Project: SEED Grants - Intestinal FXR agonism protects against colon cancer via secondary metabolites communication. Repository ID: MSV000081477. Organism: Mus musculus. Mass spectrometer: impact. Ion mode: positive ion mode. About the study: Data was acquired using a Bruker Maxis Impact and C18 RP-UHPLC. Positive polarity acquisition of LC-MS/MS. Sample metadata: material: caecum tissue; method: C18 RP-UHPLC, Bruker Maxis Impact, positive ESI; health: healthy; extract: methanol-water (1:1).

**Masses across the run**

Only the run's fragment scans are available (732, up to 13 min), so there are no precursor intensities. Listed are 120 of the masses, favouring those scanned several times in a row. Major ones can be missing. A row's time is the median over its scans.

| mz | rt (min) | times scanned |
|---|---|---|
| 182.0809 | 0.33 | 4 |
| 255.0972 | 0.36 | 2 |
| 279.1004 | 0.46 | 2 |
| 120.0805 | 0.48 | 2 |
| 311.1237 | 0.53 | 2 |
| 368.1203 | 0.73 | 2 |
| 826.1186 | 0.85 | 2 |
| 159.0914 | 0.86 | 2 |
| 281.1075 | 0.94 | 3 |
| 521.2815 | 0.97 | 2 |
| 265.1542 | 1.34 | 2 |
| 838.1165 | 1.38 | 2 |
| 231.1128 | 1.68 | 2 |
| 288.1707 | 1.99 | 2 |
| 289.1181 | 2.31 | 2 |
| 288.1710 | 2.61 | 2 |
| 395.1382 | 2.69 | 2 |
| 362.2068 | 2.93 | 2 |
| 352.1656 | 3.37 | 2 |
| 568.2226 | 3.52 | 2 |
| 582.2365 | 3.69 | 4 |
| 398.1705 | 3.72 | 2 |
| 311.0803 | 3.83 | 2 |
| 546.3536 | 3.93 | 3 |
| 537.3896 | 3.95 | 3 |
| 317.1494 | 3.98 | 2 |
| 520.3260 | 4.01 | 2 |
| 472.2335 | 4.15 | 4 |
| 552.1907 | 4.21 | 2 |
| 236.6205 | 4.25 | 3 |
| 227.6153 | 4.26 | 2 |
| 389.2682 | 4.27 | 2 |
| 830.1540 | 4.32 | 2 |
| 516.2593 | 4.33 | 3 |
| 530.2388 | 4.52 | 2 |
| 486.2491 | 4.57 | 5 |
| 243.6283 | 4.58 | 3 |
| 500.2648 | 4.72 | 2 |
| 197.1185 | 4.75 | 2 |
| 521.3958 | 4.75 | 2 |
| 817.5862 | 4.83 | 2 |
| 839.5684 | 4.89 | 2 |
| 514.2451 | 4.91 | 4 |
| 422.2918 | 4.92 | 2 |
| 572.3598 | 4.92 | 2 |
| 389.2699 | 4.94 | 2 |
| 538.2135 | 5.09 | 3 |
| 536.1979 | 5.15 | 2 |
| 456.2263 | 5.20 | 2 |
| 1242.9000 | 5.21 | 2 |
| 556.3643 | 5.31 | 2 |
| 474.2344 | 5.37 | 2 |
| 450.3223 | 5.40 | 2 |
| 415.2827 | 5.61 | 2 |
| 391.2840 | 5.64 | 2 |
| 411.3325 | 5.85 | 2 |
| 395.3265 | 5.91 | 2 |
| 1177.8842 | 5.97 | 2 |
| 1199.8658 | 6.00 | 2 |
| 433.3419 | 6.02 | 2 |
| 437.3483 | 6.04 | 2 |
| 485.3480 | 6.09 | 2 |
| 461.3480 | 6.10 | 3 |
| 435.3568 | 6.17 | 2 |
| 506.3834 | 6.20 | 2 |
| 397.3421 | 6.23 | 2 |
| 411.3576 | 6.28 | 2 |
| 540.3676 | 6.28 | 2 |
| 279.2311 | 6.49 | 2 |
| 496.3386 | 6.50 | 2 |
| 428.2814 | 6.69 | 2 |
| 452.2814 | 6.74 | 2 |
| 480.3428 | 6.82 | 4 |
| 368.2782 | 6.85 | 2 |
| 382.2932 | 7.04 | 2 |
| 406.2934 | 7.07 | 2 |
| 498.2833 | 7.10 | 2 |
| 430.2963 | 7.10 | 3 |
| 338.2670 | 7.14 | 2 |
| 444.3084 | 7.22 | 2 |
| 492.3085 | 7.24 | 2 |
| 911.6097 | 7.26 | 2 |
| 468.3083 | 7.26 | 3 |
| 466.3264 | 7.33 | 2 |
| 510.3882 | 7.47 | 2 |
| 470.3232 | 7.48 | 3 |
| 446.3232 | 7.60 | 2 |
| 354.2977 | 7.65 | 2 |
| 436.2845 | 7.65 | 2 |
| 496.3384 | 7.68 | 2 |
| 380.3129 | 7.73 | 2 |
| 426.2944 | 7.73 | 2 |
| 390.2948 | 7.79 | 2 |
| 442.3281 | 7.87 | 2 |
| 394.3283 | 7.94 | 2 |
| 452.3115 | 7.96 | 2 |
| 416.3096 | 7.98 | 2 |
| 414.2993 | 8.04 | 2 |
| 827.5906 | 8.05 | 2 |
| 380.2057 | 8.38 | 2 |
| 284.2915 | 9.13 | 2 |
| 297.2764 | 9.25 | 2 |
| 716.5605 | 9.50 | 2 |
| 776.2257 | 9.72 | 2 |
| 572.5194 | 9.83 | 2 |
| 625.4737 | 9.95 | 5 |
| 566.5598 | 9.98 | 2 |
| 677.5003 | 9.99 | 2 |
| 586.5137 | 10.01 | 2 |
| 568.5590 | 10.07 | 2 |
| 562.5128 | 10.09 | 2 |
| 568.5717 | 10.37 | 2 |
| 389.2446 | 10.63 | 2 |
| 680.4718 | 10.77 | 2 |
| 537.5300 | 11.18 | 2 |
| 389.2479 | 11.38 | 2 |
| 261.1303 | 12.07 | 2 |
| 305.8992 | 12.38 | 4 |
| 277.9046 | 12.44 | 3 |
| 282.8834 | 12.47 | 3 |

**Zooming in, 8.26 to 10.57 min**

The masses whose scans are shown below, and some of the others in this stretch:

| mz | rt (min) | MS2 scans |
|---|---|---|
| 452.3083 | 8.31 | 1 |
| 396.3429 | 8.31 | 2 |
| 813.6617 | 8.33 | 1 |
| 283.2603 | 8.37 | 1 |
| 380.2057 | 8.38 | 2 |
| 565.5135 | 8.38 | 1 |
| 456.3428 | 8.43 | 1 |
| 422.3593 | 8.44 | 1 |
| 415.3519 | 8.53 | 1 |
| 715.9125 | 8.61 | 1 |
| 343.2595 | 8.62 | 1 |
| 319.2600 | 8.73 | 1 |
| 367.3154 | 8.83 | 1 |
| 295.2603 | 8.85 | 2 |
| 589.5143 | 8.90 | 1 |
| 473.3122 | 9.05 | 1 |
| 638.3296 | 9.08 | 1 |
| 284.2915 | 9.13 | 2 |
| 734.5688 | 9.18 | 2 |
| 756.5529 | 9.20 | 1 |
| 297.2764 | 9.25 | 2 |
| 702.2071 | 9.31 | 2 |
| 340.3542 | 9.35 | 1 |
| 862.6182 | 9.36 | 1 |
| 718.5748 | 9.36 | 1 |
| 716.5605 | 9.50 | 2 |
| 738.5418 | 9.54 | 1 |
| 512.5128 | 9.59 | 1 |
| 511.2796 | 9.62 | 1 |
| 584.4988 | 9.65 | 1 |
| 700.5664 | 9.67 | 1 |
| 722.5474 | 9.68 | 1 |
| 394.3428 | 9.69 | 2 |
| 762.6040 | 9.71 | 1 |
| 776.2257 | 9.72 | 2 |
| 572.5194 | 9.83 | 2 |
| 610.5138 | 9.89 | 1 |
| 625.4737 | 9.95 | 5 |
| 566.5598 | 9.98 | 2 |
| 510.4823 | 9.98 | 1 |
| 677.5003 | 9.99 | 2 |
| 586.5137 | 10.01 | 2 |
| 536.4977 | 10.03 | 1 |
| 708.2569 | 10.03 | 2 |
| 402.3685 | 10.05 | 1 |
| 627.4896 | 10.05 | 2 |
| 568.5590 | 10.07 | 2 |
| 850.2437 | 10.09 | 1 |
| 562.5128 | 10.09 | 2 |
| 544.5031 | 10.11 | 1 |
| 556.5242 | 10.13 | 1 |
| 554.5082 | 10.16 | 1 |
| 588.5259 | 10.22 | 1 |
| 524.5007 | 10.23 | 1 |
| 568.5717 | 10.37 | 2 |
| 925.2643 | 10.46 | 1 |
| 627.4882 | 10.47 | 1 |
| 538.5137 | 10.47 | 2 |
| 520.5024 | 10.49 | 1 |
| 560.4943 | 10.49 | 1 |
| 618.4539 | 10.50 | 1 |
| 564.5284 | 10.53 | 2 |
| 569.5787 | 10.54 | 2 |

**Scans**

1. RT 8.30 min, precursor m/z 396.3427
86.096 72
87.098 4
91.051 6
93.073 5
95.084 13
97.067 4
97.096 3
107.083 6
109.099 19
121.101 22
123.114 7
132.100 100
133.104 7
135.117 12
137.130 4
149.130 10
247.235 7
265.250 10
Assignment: A weak lead: FA 18:1 amide of leucine, C24H45NO3, [M+H]+.
Peaks: 86.096 C5H12N+ | 95.084 C7H11+ | 109.099 C8H13+ | 121.101 C9H13+ | 132.100 C6H14NO2+ | 135.117 C10H15+ | 149.130 C11H17+ | 265.250 C18H33O+

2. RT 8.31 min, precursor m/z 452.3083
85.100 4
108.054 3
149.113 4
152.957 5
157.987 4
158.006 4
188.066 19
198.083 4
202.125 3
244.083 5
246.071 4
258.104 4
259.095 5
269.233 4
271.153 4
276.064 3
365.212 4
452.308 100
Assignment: Tentative composition C27H43NNaO3+. This ion alone may not settle the call.

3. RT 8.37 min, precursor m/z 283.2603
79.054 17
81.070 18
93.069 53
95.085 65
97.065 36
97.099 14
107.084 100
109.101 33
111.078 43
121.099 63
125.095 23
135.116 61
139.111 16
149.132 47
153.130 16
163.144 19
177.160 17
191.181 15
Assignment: C18H35O2+; most likely C18H34O2 as [M+H]+. No structure assigned. Likely class: Fatty Acyls.
Peaks: 79.054 C6H7+ | 81.070 C6H9+ | 93.069 C7H9+ | 95.085 C7H11+ | 97.065 C6H9O+ | 97.099 C7H13+ | 107.084 C8H11+ | 109.101 C8H13+ | 121.099 C9H13+ | 125.095 C8H13O+ | 135.116 C10H15+ | 139.111 C9H15O+ | 149.132 C11H17+

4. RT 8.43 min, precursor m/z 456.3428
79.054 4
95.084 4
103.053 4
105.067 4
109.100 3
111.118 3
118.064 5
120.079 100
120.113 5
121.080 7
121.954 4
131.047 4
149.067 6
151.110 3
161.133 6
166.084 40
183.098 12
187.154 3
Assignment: C29H46NO3+; most likely C29H45NO3 as [M+H]+. No structure assigned. Likely class: Carboxylic acids and derivatives.
Peaks: 95.084 C7H11+ | 103.053 C8H7+ | 118.064 C8H8N+ | 120.079 C8H10N+ | 131.047 C9H7O+ | 161.133 C12H17+

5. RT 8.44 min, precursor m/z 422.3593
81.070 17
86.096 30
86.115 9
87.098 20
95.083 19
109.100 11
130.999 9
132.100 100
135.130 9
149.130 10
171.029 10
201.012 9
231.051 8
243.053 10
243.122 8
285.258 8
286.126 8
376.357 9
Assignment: Tentative composition C26H48NO3+.
Peaks: 81.070 C6H9+ | 86.096 C5H12N+ | 109.100 C8H13+ | 132.100 C6H14NO2+ | 376.357 C25H46NO+ loss of CH2O2

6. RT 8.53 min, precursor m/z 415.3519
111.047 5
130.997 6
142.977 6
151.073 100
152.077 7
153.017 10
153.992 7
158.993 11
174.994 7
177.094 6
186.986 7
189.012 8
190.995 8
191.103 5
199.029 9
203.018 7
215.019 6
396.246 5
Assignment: Tentative composition C28H47O2+. A better scan would help confirm this. Some main peaks are unassigned, so the spectrum may be mixed.

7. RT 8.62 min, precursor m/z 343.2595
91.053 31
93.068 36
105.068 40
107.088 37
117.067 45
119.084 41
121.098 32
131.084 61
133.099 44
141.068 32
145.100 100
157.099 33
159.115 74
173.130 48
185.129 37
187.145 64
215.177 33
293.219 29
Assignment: A weak lead: FA 22:6 methyl ester, C23H34O2, [M+H]+.
Peaks: 91.053 C7H7+ | 105.068 C8H9+ | 119.084 C9H11+ | 131.084 C10H11+ | 141.068 C11H9+ | 145.100 C11H13+ | 159.115 C12H15+ | 173.130 C13H17+ | 215.177 C16H23+

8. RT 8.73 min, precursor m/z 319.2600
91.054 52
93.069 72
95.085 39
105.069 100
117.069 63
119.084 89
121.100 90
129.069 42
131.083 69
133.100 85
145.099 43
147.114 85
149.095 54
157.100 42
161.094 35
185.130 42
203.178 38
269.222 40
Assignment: A weak lead: FA 20:4 methyl ester, C21H34O2, [M+H]+.
Peaks: 91.054 C7H7+ | 93.069 C7H9+ | 95.085 C7H11+ | 105.069 C8H9+ | 117.069 C9H9+ | 119.084 C9H11+ | 121.100 C9H13+ | 129.069 C10H9+ | 133.100 C10H13+ | 147.114 C11H15+ | 149.095 C10H13O+ | 157.100 C12H13+ | 161.094 C11H13O+ | 203.178 C15H23+

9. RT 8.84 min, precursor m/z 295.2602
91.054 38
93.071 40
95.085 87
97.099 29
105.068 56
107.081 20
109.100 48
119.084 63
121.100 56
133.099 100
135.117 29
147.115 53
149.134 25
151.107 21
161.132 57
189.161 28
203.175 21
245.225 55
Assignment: Composition C19H35O2+; not identified further. Likely class: Fatty Acyls.
Peaks: 91.054 C7H7+ | 93.071 C7H9+ | 95.085 C7H11+ | 105.068 C8H9+ | 109.100 C8H13+ | 119.084 C9H11+ | 121.100 C9H13+ | 135.117 C10H15+ | 147.115 C11H15+ | 161.132 C12H17+ | 245.225 C18H29+

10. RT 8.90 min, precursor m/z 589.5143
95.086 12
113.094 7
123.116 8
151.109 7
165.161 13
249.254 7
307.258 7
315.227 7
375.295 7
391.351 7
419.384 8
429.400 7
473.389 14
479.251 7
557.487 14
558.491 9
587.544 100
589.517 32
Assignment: Composition C38H69O4+; not identified further. A better scan would help confirm this. Some main peaks are unassigned, so the spectrum may be mixed.

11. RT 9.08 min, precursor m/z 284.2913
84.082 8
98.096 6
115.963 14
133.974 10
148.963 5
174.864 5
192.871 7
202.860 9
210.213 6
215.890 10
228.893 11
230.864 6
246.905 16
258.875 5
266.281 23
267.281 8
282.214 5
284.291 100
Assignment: Tentative composition C18H38NO+. A better scan would help confirm this.

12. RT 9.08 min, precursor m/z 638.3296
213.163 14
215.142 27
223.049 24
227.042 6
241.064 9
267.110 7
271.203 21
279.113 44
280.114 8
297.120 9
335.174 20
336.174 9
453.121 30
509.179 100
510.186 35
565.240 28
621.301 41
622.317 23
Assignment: Tentative composition C33H54NO7P2+.
Peaks: 213.163 C16H21+ | 215.142 C15H19O+ | 271.203 C19H27O+ | 453.121 C21H27O7P2+ | 509.179 C25H35O7P2+ | 565.240 C29H43O7P2+ loss of C4H11N
Ranked candidates for C33H50O7P2 [M+NH4]+: CC(C)(C)c1ccc(OP2OCC3(CO2)COP(=O)(Oc2ccc(C(C)(C)C)cc2C(C)(C)C)OC3)c(C(C)(C)C)c1: 0.12 | other: 0.88

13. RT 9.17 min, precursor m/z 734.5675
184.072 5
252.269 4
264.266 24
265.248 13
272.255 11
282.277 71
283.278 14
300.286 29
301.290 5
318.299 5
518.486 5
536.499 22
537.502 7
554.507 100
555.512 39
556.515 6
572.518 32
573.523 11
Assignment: Tentative composition C40H80NO10+. A better scan would help confirm this.
Peaks: 252.269 C17H34N+ | 264.266 C18H34N+ | 272.255 C16H34NO2+ | 282.277 C18H36NO+ | 300.286 C18H38NO2+ | 318.299 C18H40NO3+ | 536.499 C34H66NO3+ | 554.507 C34H68NO4+ | 572.518 C34H70NO5+

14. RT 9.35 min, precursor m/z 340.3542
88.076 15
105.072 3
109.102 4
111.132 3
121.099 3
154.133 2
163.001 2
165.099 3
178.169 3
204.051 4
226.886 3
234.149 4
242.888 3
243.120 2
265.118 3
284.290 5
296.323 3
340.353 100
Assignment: Tentative composition C22H46NO+. A better scan would help confirm this.

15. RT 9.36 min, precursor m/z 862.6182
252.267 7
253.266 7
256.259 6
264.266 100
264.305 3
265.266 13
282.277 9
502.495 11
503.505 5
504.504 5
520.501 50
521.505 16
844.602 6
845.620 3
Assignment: Likely the lipid Hex2Cer 34:1;O2 (C46H87NO13, [M+H]+). A better scan would help confirm this.
Peaks: 252.267 C17H34N+ | 264.266 C18H34N+ | 282.277 C18H36NO+ | 502.495 C34H64NO+

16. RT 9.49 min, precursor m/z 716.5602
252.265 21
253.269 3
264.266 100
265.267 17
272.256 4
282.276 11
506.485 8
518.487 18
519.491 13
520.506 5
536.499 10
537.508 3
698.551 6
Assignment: Lipid HexCer 34:1;O3 (C40H77NO9, [M+H]+), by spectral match. (hexosylceramide).
Peaks: 252.265 C17H34N+ | 264.266 C18H34N+ | 272.256 C16H34NO2+ | 282.276 C18H36NO+ | 518.487 C34H64NO2+ | 520.506 C34H66NO2+ | 536.499 C34H66NO3+

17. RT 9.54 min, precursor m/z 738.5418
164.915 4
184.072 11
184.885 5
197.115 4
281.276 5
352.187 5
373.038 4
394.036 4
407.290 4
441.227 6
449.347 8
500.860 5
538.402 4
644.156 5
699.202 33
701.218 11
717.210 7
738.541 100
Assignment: Appears at about the same time as scan 16, and together they fit one molecule, C40H77NO9, as [M+H]+ there and [M+Na]+ here. Going by this scan only: Tentative composition C42H77NO7P+. A better scan would help confirm this.

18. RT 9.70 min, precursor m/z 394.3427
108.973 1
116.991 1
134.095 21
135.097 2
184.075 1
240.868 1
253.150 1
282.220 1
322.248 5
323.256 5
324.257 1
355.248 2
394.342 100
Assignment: C28H44N+; most likely C28H43N as [M+H]+. No structure assigned. A better scan would help confirm this.
Peaks: 134.095 C9H12N+ | 394.342 C28H44N+ (precursor)

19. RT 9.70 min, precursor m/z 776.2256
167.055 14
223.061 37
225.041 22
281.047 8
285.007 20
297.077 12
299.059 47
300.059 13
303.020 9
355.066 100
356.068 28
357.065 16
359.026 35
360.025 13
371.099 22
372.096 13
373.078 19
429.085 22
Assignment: Likely siloxane background ion.

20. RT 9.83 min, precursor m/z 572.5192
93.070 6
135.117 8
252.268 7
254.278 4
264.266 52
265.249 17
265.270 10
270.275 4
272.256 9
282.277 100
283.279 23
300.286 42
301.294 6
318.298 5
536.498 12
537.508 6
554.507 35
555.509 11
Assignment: C34H70NO5+; most likely C34H69NO5 as [M+H]+. No structure assigned.
Peaks: 93.070 C7H9+ | 135.117 C10H15+ | 252.268 C17H34N+ | 264.266 C18H34N+ | 265.249 C18H33O+ | 272.256 C16H34NO2+ | 282.277 C18H36NO+ | 300.286 C18H38NO2+ | 318.298 C18H40NO3+ | 536.498 C34H66NO3+ loss of 2 H2O | 554.507 C34H68NO4+ loss of H2O

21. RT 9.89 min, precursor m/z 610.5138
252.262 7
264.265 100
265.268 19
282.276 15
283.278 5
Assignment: Likely the lipid Cer 40:7;O2 (C40H67NO3, [M+H]+).
Peaks: 264.265 C18H34N+ | 282.276 C18H36NO+

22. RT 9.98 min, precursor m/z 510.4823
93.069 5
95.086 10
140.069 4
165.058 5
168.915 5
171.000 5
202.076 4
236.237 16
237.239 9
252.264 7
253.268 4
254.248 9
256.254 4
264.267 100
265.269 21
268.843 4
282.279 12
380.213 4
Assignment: Likely the lipid Cer 32:1;O2 (C32H63NO3, [M+H]+).
Peaks: 93.069 C7H9+ | 95.086 C7H11+ | 140.069 C7H10NO2+ | 236.237 C16H30N+ | 254.248 C16H32NO+ | 264.267 C18H34N+ | 282.279 C18H36NO+

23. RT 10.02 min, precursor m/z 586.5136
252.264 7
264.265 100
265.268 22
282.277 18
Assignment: A weak lead: Cer 38:5;O2, C38H67NO3, [M+H]+.
Peaks: 264.265 C18H34N+ | 282.277 C18H36NO+

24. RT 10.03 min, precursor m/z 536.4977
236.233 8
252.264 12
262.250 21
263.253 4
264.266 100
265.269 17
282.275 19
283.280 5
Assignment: A weak lead: Cer 34:2;O2, C34H65NO3, [M+H]+.
Peaks: 262.250 C18H32N+ | 264.266 C18H34N+ | 282.275 C18H36NO+

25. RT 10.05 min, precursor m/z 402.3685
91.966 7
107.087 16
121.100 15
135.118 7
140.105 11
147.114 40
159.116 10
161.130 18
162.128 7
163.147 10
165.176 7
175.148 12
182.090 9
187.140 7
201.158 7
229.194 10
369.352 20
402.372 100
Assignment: Composition C27H48NO+; not identified further. A better scan would help confirm this.

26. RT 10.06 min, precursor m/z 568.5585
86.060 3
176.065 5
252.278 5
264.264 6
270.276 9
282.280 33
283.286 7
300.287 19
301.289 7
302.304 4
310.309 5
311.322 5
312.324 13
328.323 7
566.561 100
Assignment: Tentative composition C36H74NO3+. A better scan would help confirm this.

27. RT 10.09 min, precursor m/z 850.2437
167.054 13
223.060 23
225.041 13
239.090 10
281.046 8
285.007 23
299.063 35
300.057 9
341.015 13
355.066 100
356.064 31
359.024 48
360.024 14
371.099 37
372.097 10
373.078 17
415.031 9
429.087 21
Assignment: Likely siloxane background ion. A better scan would help confirm this.

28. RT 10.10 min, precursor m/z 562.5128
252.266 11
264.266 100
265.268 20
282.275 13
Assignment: A weak lead: Cer 36:3;O2, C36H67NO3, [M+H]+.
Peaks: 252.266 C17H34N+ | 264.266 C18H34N+ | 282.275 C18H36NO+

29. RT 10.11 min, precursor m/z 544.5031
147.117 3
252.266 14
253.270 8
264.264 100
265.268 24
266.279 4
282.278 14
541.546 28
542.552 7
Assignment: Composition C36H66NO2+; not identified further. A better scan would help confirm this. Some main peaks are unassigned, so the spectrum may be mixed.

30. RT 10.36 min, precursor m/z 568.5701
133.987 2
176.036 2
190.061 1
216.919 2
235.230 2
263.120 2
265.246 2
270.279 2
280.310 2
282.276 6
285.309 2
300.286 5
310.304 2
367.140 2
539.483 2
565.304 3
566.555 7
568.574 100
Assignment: Candidate ion formulas, none certain: C36H74NO3+, score 0.38.

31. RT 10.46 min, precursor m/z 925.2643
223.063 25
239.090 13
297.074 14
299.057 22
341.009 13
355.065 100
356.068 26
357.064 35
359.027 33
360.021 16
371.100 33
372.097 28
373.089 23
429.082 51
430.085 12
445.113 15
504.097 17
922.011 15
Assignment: Likely siloxane background ion. A better scan would help confirm this.

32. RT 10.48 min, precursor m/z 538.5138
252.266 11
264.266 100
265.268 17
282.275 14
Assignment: Likely the lipid Cer 34:1;O2 (C34H67NO3, [M+H]+). A better scan would help confirm this.
Peaks: 252.266 C17H34N+ | 264.266 C18H34N+ | 282.275 C18H36NO+

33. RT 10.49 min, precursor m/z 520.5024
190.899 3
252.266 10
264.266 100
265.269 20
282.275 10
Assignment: Likely the lipid Cer 34:1;O2 (C34H67NO3, [M+H-H2O]+).
Peaks: 252.266 C17H34N+ | 264.266 C18H34N+

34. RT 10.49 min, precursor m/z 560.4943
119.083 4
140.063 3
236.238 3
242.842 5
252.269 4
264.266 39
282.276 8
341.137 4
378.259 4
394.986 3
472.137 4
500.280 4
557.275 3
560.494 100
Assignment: Elutes with scan 32, and the two masses fit one molecule, C34H67NO3, as [M+H]+ there and [M+Na]+ here. Likely the lipid Cer 34:1;O2 (C34H67NO3, [M+Na]+). This ion alone may not settle the call.
Peaks: 236.238 C16H30N+ | 252.269 C17H34N+ | 282.276 C18H36NO+ | 560.494 C34H67NNaO3+ (precursor)

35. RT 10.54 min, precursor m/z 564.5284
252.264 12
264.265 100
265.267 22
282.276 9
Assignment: C36H70NO3+; most likely C36H69NO3 as [M+H]+. No structure assigned. Likely class: Sphingolipids.
Peaks: 264.265 C18H34N+ | 282.276 C18H36NO+

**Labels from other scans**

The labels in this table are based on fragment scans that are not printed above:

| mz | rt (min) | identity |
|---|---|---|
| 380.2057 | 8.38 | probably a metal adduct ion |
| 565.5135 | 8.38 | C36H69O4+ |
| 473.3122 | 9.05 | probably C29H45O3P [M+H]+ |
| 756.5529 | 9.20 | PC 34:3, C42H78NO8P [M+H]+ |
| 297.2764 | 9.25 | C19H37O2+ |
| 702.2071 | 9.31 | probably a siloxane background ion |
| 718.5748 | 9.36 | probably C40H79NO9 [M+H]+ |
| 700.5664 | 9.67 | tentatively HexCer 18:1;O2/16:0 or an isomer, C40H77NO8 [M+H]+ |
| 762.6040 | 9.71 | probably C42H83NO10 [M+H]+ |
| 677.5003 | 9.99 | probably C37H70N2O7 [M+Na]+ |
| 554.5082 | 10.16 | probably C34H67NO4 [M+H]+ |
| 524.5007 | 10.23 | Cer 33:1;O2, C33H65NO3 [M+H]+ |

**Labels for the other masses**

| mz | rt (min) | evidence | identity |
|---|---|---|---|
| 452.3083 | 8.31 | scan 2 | tentatively C27H43NNaO3+ |
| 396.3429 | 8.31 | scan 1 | tentatively FA 18:1 amide of leucine, C24H45NO3 [M+H]+ |
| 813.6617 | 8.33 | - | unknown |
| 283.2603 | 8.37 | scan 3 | probably C18H34O2 [M+H]+ |
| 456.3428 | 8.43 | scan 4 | probably C29H45NO3 [M+H]+ |
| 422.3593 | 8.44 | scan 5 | tentatively C26H48NO3+ |
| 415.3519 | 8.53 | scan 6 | tentatively C28H47O2+ (the spectrum may be mixed) |
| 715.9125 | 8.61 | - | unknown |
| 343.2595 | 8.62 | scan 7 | tentatively FA 22:6 methyl ester, C23H34O2 [M+H]+ |
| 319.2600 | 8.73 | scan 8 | tentatively FA 20:4 methyl ester, C21H34O2 [M+H]+ |
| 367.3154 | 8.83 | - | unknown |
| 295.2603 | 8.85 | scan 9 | C19H35O2+ |
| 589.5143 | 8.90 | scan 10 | probably C38H69O4+ (the spectrum may be mixed) |
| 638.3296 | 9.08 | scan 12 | tentatively C33H54NO7P2+ |
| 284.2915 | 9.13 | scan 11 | tentatively C18H38NO+ |
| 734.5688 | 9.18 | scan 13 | tentatively C40H80NO10+ |
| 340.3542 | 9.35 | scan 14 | tentatively C22H46NO+ |
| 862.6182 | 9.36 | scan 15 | likely Hex2Cer 34:1;O2, C46H87NO13 [M+H]+ |
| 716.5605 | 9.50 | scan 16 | putatively HexCer 34:1;O3, C40H77NO9 [M+H]+ |
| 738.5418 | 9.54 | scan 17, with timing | tentatively C42H77NO7P+, though it may just be [M+Na]+ of the molecule that gives 716.5605 (putatively HexCer 34:1;O3) |
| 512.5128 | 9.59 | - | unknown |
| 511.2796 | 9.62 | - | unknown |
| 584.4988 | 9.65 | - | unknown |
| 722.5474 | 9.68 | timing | probably [M+Na]+ of the molecule that gives 700.5664 (tentatively HexCer 18:1;O2/16:0 or an isomer) |
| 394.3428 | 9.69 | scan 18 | probably C28H43N [M+H]+ |
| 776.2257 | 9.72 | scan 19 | probably a siloxane background ion |
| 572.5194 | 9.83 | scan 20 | probably C34H69NO5 [M+H]+ |
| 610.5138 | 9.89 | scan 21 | likely Cer 40:7;O2, C40H67NO3 [M+H]+ |
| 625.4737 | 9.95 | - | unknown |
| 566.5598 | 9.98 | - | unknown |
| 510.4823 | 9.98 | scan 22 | likely Cer 32:1;O2, C32H63NO3 [M+H]+ |
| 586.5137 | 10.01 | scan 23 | tentatively Cer 38:5;O2, C38H67NO3 [M+H]+ |
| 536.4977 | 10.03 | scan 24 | tentatively Cer 34:2;O2, C34H65NO3 [M+H]+ |
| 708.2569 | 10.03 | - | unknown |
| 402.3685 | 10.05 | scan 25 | probably C27H48NO+ |
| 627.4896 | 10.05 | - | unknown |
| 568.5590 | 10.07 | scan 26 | tentatively C36H74NO3+ |
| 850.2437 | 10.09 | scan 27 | probably a siloxane background ion |
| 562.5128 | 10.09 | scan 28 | tentatively Cer 36:3;O2, C36H67NO3 [M+H]+ |
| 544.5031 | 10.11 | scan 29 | probably C36H66NO2+ (the spectrum may be mixed) |
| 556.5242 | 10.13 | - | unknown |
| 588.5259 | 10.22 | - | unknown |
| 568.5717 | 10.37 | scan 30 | unknown |
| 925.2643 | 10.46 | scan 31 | probably a siloxane background ion |
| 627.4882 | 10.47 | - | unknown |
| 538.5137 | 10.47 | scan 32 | likely Cer 34:1;O2, C34H67NO3 [M+H]+ |
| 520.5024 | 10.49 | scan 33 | likely Cer 34:1;O2, C34H67NO3 [M+H-H2O]+ |
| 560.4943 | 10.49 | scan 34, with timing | probably [M+Na]+ of the molecule that gives 538.5137 (likely Cer 34:1;O2) |
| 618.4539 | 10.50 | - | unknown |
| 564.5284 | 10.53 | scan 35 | probably C36H69NO3 [M+H]+ |
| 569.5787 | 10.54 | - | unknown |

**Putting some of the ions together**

- At 9.67 min, 2 masses probably come from one molecule, tentatively HexCer 18:1;O2/16:0 or an isomer (C40H77NO8): 700.5664 [M+H]+ and 722.5474 [M+Na]+.
- At 10.47 min, 2 masses probably come from one molecule, likely Cer 34:1;O2 (C34H67NO3): 538.5137 [M+H]+ and 560.4943 [M+Na]+.